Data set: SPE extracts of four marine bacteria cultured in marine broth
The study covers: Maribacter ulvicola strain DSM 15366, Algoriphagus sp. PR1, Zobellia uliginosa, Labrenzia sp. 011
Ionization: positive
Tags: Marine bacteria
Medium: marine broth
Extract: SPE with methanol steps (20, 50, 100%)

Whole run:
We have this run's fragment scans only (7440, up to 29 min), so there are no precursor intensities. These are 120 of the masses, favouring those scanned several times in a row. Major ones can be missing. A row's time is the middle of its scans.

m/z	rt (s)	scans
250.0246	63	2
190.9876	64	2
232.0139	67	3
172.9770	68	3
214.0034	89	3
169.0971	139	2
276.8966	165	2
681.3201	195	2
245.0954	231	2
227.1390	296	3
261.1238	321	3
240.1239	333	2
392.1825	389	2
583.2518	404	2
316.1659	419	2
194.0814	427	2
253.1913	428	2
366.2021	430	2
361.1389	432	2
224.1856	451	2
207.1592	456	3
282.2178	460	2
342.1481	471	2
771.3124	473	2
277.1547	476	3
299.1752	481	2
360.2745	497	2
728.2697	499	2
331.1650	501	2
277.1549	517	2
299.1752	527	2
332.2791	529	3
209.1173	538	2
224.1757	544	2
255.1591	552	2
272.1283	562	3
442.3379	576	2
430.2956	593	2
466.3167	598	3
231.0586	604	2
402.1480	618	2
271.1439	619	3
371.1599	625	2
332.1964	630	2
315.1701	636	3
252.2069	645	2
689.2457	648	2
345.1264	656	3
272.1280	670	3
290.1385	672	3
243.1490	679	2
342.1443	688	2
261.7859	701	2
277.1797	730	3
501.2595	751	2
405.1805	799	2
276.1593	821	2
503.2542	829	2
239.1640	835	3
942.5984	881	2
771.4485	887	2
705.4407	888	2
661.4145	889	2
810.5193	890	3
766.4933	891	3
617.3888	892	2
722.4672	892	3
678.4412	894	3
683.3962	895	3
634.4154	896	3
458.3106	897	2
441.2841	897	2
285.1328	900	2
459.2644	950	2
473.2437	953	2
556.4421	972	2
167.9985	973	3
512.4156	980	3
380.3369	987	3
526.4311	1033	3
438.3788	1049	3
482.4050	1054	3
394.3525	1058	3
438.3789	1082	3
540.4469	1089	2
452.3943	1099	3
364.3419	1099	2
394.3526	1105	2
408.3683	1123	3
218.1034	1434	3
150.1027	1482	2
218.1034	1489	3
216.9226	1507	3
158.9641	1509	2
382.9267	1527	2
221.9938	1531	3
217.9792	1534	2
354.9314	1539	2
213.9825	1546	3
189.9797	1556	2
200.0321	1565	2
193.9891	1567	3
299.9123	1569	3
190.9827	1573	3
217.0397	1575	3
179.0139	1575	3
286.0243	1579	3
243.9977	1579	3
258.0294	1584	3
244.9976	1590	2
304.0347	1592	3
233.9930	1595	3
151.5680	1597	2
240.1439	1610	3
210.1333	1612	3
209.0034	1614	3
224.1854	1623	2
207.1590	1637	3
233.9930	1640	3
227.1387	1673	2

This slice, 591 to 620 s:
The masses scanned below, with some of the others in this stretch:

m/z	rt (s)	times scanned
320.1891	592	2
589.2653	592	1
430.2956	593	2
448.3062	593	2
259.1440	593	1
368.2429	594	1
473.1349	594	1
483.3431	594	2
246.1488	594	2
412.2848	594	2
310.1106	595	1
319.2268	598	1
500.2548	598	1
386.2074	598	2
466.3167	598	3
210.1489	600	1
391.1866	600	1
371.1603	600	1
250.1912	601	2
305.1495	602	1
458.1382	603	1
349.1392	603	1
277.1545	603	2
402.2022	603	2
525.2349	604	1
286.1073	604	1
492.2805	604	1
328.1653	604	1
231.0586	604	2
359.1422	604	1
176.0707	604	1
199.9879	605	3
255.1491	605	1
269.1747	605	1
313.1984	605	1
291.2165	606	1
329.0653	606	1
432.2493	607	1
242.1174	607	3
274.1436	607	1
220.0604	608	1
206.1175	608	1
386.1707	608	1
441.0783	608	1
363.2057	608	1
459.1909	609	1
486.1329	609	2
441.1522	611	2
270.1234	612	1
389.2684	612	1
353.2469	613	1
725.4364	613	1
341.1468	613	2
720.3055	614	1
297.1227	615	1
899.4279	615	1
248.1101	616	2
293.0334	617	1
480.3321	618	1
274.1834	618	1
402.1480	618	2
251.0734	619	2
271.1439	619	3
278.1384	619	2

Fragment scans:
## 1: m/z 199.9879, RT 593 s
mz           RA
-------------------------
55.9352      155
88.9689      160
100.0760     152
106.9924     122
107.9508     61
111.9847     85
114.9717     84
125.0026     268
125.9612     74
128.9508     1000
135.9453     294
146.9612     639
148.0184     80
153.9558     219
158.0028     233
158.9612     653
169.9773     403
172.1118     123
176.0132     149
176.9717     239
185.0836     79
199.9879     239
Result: Reads as iron adduct ion (FeC5H8N2O3+). Estimated probability 0.93.

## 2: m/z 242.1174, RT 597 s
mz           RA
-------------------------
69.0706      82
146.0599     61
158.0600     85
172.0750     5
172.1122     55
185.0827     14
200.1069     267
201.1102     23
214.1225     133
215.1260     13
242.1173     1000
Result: Composition C15H16NO2+; not identified further. Estimated probability 0.99.
Assigned peaks:
69.0706 C5H9+
146.0599 C9H8NO+ (C6H8O lost)
158.0600 C10H8NO+ (C5H8O lost)
172.1122 C12H14N+ (C3H2O2 lost)
200.1069 C13H14NO+ (C2H2O lost)
214.1225 C14H16NO+ (CO lost)
242.1173 C15H16NO2+ (precursor)

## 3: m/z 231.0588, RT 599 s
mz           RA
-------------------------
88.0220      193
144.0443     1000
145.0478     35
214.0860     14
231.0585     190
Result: Likely formula C12H10N2OS ([M+H]+, ion C12H11N2OS+). Estimated probability 0.98. Likely class: Indoles and derivatives.
Structure candidates for C12H10N2OS [M+H]+, most likely first:
3-(4,5-dihydro-1,3-thiazole-2-carbonyl)-1H-indole, O=C(C1=NCCS1)c1c[nH]c2ccccc12 0.45
something else 0.55
Assigned peaks:
88.0220 C3H6NS+
144.0443 C9H6NO+ (C3H5NS lost)
231.0585 C12H11N2OS+ (precursor)

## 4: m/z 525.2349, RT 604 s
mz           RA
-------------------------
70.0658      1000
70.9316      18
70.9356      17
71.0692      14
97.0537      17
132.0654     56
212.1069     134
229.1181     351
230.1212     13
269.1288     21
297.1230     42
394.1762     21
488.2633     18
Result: By mass alone: 132.0654 C5H10NO3+, 70.0658 C4H8N+.

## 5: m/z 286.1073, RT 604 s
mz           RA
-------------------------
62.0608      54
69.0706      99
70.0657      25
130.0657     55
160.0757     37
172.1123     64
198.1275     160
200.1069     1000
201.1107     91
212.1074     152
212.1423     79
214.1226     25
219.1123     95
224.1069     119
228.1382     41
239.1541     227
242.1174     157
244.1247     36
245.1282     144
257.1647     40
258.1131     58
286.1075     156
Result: Likely formula C16H15NO4 ([M+H]+, ion C16H16NO4+). Estimated probability 0.75.
Assigned peaks:
62.0608 C2H8NO+
69.0706 C5H9+
130.0657 C9H8N+
172.1123 C12H14N+
198.1275 C14H16N+ (C2O4 lost)
200.1069 C13H14NO+ (C3H2O3 lost)
212.1074 C14H14NO+ (C2H2O3 lost)
224.1069 C15H14NO+ (CH2O3 lost)
242.1174 C15H16NO2+ (CO2 lost)
258.1131 C15H16NO3+ (CO lost)
286.1075 C16H16NO4+ (precursor)

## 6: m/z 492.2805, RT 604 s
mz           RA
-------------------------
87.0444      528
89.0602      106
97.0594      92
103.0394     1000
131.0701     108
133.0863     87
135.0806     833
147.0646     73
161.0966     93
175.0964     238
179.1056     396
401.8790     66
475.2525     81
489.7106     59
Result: By mass alone: 135.0806 C9H11O+, 133.0863 C6H13O3+, 103.0394 C4H7O3+, 89.0602 C4H9O2+, 87.0444 C4H7O2+.

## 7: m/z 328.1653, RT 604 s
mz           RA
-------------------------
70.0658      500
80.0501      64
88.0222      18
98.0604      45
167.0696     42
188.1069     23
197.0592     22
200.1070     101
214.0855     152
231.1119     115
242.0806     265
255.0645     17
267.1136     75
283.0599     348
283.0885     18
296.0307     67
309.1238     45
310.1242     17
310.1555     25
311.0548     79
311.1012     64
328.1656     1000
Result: Ion formula probably C18H22N3O3+. Estimated probability 0.60.
Assigned peaks:
70.0658 C4H8N+
80.0501 C5H6N+
98.0604 C5H8NO+
167.0696 C9H11O3+
188.1069 C12H14NO+
197.0592 C13H9O2+
200.1070 C13H14NO+
214.0855 C13H12NO2+
231.1119 C13H15N2O2+ (C5H7NO lost)
242.0806 C14H12NO3+ (C4H10N2 lost)
267.1136 C16H15N2O2+ (C2H7NO lost)
310.1555 C18H20N3O2+ (H2O lost)
328.1656 C18H22N3O3+ (precursor)

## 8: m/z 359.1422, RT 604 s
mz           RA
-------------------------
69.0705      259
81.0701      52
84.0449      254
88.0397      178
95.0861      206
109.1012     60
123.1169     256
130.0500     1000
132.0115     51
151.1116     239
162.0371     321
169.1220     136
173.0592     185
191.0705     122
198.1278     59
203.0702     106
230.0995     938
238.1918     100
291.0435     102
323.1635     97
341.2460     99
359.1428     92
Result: Ion formula probably C19H23N2O3S+. Estimated probability 0.60.
Assigned peaks:
69.0705 C5H9+
81.0701 C6H9+
84.0449 C4H6NO+
88.0397 C3H6NO2+
95.0861 C7H11+
109.1012 C8H13+
123.1169 C9H15+
130.0500 C5H8NO3+
132.0115 C4H6NO2S+
151.1116 C10H15O+
162.0371 C9H8NS+
169.1220 C10H17O2+
173.0592 C11H9O2+
191.0705 C11H11O3+
198.1278 C14H16N+
203.0702 C12H11O3+
230.0995 C14H16NS+
359.1428 C19H23N2O3S+ (precursor)

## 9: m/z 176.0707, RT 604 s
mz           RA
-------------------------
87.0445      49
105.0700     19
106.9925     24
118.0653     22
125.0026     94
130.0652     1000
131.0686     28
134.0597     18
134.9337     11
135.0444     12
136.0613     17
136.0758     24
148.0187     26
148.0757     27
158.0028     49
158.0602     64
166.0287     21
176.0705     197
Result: Likely formula C10H9NO2 ([M+H]+, ion C10H10NO2+). Estimated probability 0.97. Likely class: Indoles and derivatives.
Structure candidates for C10H9NO2 [M+H]+, most likely first:
Indole-3-acetic acid, O=C(O)Cc1c[nH]c2ccccc12 0.24
something else 0.76
Assigned peaks:
87.0445 C4H7O2+ (C6H3N lost)
130.0652 C9H8N+ (CH2O2 lost)
158.0602 C10H8NO+ (H2O lost)
176.0705 C10H10NO2+ (precursor)

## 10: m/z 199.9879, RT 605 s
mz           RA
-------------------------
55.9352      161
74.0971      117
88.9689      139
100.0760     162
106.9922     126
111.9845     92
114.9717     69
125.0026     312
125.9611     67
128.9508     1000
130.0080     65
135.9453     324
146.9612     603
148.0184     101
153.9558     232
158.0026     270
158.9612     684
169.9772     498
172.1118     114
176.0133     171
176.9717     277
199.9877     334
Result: Reads as iron adduct ion (FeC5H8N2O3+). Estimated probability 0.93.

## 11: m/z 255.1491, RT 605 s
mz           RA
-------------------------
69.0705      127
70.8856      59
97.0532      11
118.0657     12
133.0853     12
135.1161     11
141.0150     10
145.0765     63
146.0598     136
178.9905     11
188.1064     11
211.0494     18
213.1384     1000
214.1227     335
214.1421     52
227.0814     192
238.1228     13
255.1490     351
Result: Composition C16H19N2O+; not identified further. Estimated probability 0.97.
Assigned peaks:
69.0705 C5H9+
145.0765 C9H9N2+
146.0598 C9H8NO+
213.1384 C14H17N2+ (C2H2O lost)
214.1227 C14H16NO+ (C2H3N lost)
255.1490 C16H19N2O+ (precursor)

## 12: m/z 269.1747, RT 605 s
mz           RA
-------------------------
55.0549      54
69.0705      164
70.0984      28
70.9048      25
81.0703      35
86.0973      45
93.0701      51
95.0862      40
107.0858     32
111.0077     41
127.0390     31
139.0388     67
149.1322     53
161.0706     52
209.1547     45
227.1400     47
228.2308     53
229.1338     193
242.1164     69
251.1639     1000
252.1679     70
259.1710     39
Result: Likely formula C15H24O4 ([M+H]+, ion C15H25O4+). Estimated probability 0.72.
Assigned peaks:
55.0549 C4H7+
69.0705 C5H9+
93.0701 C7H9+
95.0862 C7H11+
111.0077 C5H3O3+
139.0388 C7H7O3+
149.1322 C11H17+
209.1547 C13H21O2+ (C2H4O2 lost)
251.1639 C15H23O3+ (H2O lost)

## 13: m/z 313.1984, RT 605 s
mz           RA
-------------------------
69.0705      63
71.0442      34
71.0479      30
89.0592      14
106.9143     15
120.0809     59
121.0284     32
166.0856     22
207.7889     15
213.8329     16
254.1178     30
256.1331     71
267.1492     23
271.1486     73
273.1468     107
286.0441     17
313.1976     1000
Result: By mass alone: 120.0809 C8H10N+, 89.0592 C4H9O2+, 69.0705 C5H9+.

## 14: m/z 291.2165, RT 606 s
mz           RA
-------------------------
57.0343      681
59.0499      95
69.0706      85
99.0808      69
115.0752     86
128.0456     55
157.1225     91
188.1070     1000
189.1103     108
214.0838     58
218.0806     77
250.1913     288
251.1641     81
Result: By mass alone: 157.1225 C9H17O2+, 99.0808 C6H11O+, 69.0706 C5H9+, 59.0499 C3H7O+, 57.0343 C3H5O+. Candidate ion formulas, none certain: C16H27N4O+, score 0.10.

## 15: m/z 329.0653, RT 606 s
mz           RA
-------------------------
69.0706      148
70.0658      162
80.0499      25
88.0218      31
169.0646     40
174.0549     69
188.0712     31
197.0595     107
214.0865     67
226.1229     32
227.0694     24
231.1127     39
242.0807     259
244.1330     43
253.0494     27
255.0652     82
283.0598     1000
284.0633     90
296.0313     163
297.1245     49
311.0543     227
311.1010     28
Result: Precursor loses H2O to 311.0543, CH2O2 to 283.0598. By mass alone: 70.0658 C4H8N+, 69.0706 C5H9+. Candidate ion formulas, none certain: C12H14ClN4O5+, score 0.08.

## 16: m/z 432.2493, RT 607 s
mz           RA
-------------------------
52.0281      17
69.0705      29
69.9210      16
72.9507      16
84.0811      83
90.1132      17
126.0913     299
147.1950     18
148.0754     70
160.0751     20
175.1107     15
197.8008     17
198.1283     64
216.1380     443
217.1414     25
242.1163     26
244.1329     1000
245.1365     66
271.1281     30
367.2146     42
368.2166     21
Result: By mass alone: 84.0811 C5H10N+. Candidate ion formulas, none certain: C23H34N3O5+, score 0.20.

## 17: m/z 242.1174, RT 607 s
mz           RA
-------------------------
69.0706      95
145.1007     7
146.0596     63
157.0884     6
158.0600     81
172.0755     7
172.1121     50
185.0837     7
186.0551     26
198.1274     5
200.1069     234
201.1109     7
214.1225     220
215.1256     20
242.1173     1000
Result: Composition C15H16NO2+; not identified further. Estimated probability 0.99.
Assigned peaks:
69.0706 C5H9+
146.0596 C9H8NO+ (C6H8O lost)
158.0600 C10H8NO+ (C5H8O lost)
172.1121 C12H14N+ (C3H2O2 lost)
186.0551 C11H8NO2+ (C4H8 lost)
200.1069 C13H14NO+ (C2H2O lost)
214.1225 C14H16NO+ (CO lost)
242.1173 C15H16NO2+ (precursor)

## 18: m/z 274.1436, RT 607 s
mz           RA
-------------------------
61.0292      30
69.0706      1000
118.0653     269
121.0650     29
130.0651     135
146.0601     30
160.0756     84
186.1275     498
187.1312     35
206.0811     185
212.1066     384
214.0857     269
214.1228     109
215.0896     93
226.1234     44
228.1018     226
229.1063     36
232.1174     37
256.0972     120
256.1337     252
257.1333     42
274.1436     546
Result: Likely formula C16H19NO3 ([M+H]+, ion C16H20NO3+). Estimated probability 0.99.
Structure candidates for C16H19NO3 [M+H]+, most likely first:
CC(C)=CCc1ccc2c(C(=O)C(O)CO)c[nH]c2c1 (in silico) 0.13
something else 0.87
Assigned peaks:
69.0706 C5H9+
118.0653 C8H8N+
130.0651 C9H8N+
160.0756 C10H10NO+
186.1275 C13H16N+ (C3H4O3 lost)
206.0811 C11H12NO3+ (C5H8 lost)
212.1066 C14H14NO+ (C2H6O2 lost)
214.0857 C13H12NO2+ (C3H8O lost)
214.1228 C14H16NO+ (C2H4O2 lost)
226.1234 C15H16NO+ (CH4O2 lost)
228.1018 C14H14NO2+ (C2H6O lost)
256.1337 C16H18NO2+ (H2O lost)
274.1436 C16H20NO3+ (precursor)

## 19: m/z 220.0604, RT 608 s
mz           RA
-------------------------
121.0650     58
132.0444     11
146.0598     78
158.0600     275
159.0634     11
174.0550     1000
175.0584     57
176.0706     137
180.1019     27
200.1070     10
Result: Likely formula C11H9NO4 ([M+H]+, ion C11H10NO4+). Estimated probability 0.91.
Assigned peaks:
121.0650 C8H9O+ (C3HNO3 lost)
146.0598 C9H8NO+ (C2H2O3 lost)
158.0600 C10H8NO+ (CH2O3 lost)
174.0550 C10H8NO2+ (CH2O2 lost)
176.0706 C10H10NO2+ (CO2 lost)

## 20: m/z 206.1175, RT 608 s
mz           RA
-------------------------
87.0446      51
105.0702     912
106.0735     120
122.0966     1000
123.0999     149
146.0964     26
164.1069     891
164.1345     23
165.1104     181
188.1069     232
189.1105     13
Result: Likely formula C12H15NO2 ([M+H]+, ion C12H16NO2+). Estimated probability 0.99.
Assigned peaks:
87.0446 C4H7O2+
105.0702 C8H9+
122.0966 C8H12N+ (C4H4O2 lost)
164.1069 C10H14NO+ (C2H2O lost)
188.1069 C12H14NO+ (H2O lost)

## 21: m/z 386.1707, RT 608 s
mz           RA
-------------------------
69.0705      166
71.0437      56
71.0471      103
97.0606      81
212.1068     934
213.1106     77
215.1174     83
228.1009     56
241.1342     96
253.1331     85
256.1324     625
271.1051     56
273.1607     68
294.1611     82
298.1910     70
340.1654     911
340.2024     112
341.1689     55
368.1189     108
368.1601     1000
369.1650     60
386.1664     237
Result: Likely formula C20H23N3O5 ([M+H]+, ion C20H24N3O5+). Estimated probability 0.92.
Assigned peaks:
69.0705 C5H9+
212.1068 C14H14NO+
215.1174 C13H15N2O+
228.1009 C14H14NO2+
241.1342 C15H17N2O+
253.1331 C16H17N2O+
256.1324 C16H18NO2+
273.1607 C16H21N2O2+
294.1611 C18H20N3O+ (C2H4O4 lost)
298.1910 C18H24N3O+ (C2O4 lost)
340.1654 C19H22N3O3+ (CH2O2 lost)
368.1601 C20H22N3O4+ (H2O lost)
386.1664 C20H24N3O5+ (precursor)

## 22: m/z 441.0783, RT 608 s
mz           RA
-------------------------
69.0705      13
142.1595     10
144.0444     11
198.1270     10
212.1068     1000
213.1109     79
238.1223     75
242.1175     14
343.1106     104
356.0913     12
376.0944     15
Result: Candidate ion formulas, none certain: C18H21N2O7S2+, score 0.27.

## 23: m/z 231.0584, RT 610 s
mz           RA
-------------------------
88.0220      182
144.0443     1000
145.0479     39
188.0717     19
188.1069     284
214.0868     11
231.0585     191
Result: Likely formula C12H10N2OS ([M+H]+, ion C12H11N2OS+). Estimated probability 0.95. Likely class: Indoles and derivatives.
Structure candidates for C12H10N2OS [M+H]+, most likely first:
3-(4,5-dihydro-1,3-thiazole-2-carbonyl)-1H-indole, O=C(C1=NCCS1)c1c[nH]c2ccccc12 0.44
something else 0.56
Assigned peaks:
88.0220 C3H6NS+
144.0443 C9H6NO+ (C3H5NS lost)
231.0585 C12H11N2OS+ (precursor)

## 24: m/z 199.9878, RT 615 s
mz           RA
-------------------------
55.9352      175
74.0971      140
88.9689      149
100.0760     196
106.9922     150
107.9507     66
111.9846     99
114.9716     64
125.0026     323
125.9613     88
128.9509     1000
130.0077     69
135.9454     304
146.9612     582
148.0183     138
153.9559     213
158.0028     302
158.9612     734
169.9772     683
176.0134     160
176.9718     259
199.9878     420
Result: Reads as iron adduct ion (FeC5H8N2O3+). Estimated probability 0.93.

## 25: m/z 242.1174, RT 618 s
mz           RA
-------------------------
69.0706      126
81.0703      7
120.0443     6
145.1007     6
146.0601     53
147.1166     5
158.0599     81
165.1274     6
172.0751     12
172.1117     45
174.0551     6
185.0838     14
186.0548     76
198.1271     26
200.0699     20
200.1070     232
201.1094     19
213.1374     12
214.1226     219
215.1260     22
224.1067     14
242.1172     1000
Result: Composition C15H16NO2+; not identified further. Estimated probability 0.99.
Assigned peaks:
69.0706 C5H9+
146.0601 C9H8NO+ (C6H8O lost)
158.0599 C10H8NO+ (C5H8O lost)
172.0751 C11H10NO+ (C4H6O lost)
172.1117 C12H14N+ (C3H2O2 lost)
186.0548 C11H8NO2+ (C4H8 lost)
198.1271 C14H16N+ (CO2 lost)
200.0699 C12H10NO2+ (C3H6 lost)
200.1070 C13H14NO+ (C2H2O lost)
214.1226 C14H16NO+ (CO lost)
224.1067 C15H14NO+ (H2O lost)
242.1172 C15H16NO2+ (precursor)

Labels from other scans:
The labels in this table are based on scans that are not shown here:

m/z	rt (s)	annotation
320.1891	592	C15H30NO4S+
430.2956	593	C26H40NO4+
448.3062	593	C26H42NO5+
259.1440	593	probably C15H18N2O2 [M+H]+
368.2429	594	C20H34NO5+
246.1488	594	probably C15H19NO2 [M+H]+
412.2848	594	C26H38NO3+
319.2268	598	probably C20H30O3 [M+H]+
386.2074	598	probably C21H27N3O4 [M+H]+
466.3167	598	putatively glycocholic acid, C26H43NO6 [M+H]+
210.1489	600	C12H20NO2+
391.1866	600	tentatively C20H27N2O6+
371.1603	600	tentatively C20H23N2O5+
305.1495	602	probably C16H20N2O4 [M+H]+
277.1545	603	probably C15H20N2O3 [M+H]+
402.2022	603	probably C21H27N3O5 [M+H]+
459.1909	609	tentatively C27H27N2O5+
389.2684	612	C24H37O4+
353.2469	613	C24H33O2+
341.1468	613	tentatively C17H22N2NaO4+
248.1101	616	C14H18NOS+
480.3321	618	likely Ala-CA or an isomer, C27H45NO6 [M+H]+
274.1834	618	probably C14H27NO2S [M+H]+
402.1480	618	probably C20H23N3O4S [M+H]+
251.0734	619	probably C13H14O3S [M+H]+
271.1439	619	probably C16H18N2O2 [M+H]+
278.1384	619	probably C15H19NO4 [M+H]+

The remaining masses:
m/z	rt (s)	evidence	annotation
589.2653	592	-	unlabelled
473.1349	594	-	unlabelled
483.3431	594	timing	probably [M+NH4]+ of the molecule that gives 466.3167 (putatively glycocholic acid)
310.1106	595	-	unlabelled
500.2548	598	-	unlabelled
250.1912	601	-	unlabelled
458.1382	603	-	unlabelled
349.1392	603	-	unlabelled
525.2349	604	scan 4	unlabelled
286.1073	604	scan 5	probably C16H15NO4 [M+H]+
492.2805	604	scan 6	unlabelled
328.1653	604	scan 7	tentatively C18H22N3O3+
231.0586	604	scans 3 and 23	probably C12H10N2OS [M+H]+
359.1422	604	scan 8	tentatively C19H23N2O3S+
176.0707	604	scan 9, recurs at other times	probably C10H9NO2 [M+H]+ (perhaps background, or a peak's tail)
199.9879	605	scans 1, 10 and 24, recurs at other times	probably an iron adduct ion (perhaps background, or a peak's tail)
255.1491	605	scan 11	C16H19N2O+
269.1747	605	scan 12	probably C15H24O4 [M+H]+
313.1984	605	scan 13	unlabelled
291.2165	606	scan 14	unlabelled
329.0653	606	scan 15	unlabelled
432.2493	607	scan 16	unlabelled
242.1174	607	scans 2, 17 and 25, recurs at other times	C15H16NO2+ (perhaps background, or a peak's tail)
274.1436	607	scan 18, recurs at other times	probably C16H19NO3 [M+H]+ (perhaps background, or a peak's tail)
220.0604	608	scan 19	probably C11H9NO4 [M+H]+
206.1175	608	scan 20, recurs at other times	probably C12H15NO2 [M+H]+ (perhaps background, or a peak's tail)
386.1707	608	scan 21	probably C20H23N3O5 [M+H]+
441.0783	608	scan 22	unlabelled
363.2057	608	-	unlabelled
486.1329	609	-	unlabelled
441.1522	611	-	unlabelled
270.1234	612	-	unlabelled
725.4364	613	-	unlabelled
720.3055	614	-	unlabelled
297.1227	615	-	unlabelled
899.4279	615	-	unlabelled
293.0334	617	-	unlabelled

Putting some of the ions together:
- At 598 s, 2 masses probably come from one molecule, putatively glycocholic acid (C26H43NO6): 466.3167 [M+H]+ and 483.3431 [M+NH4]+.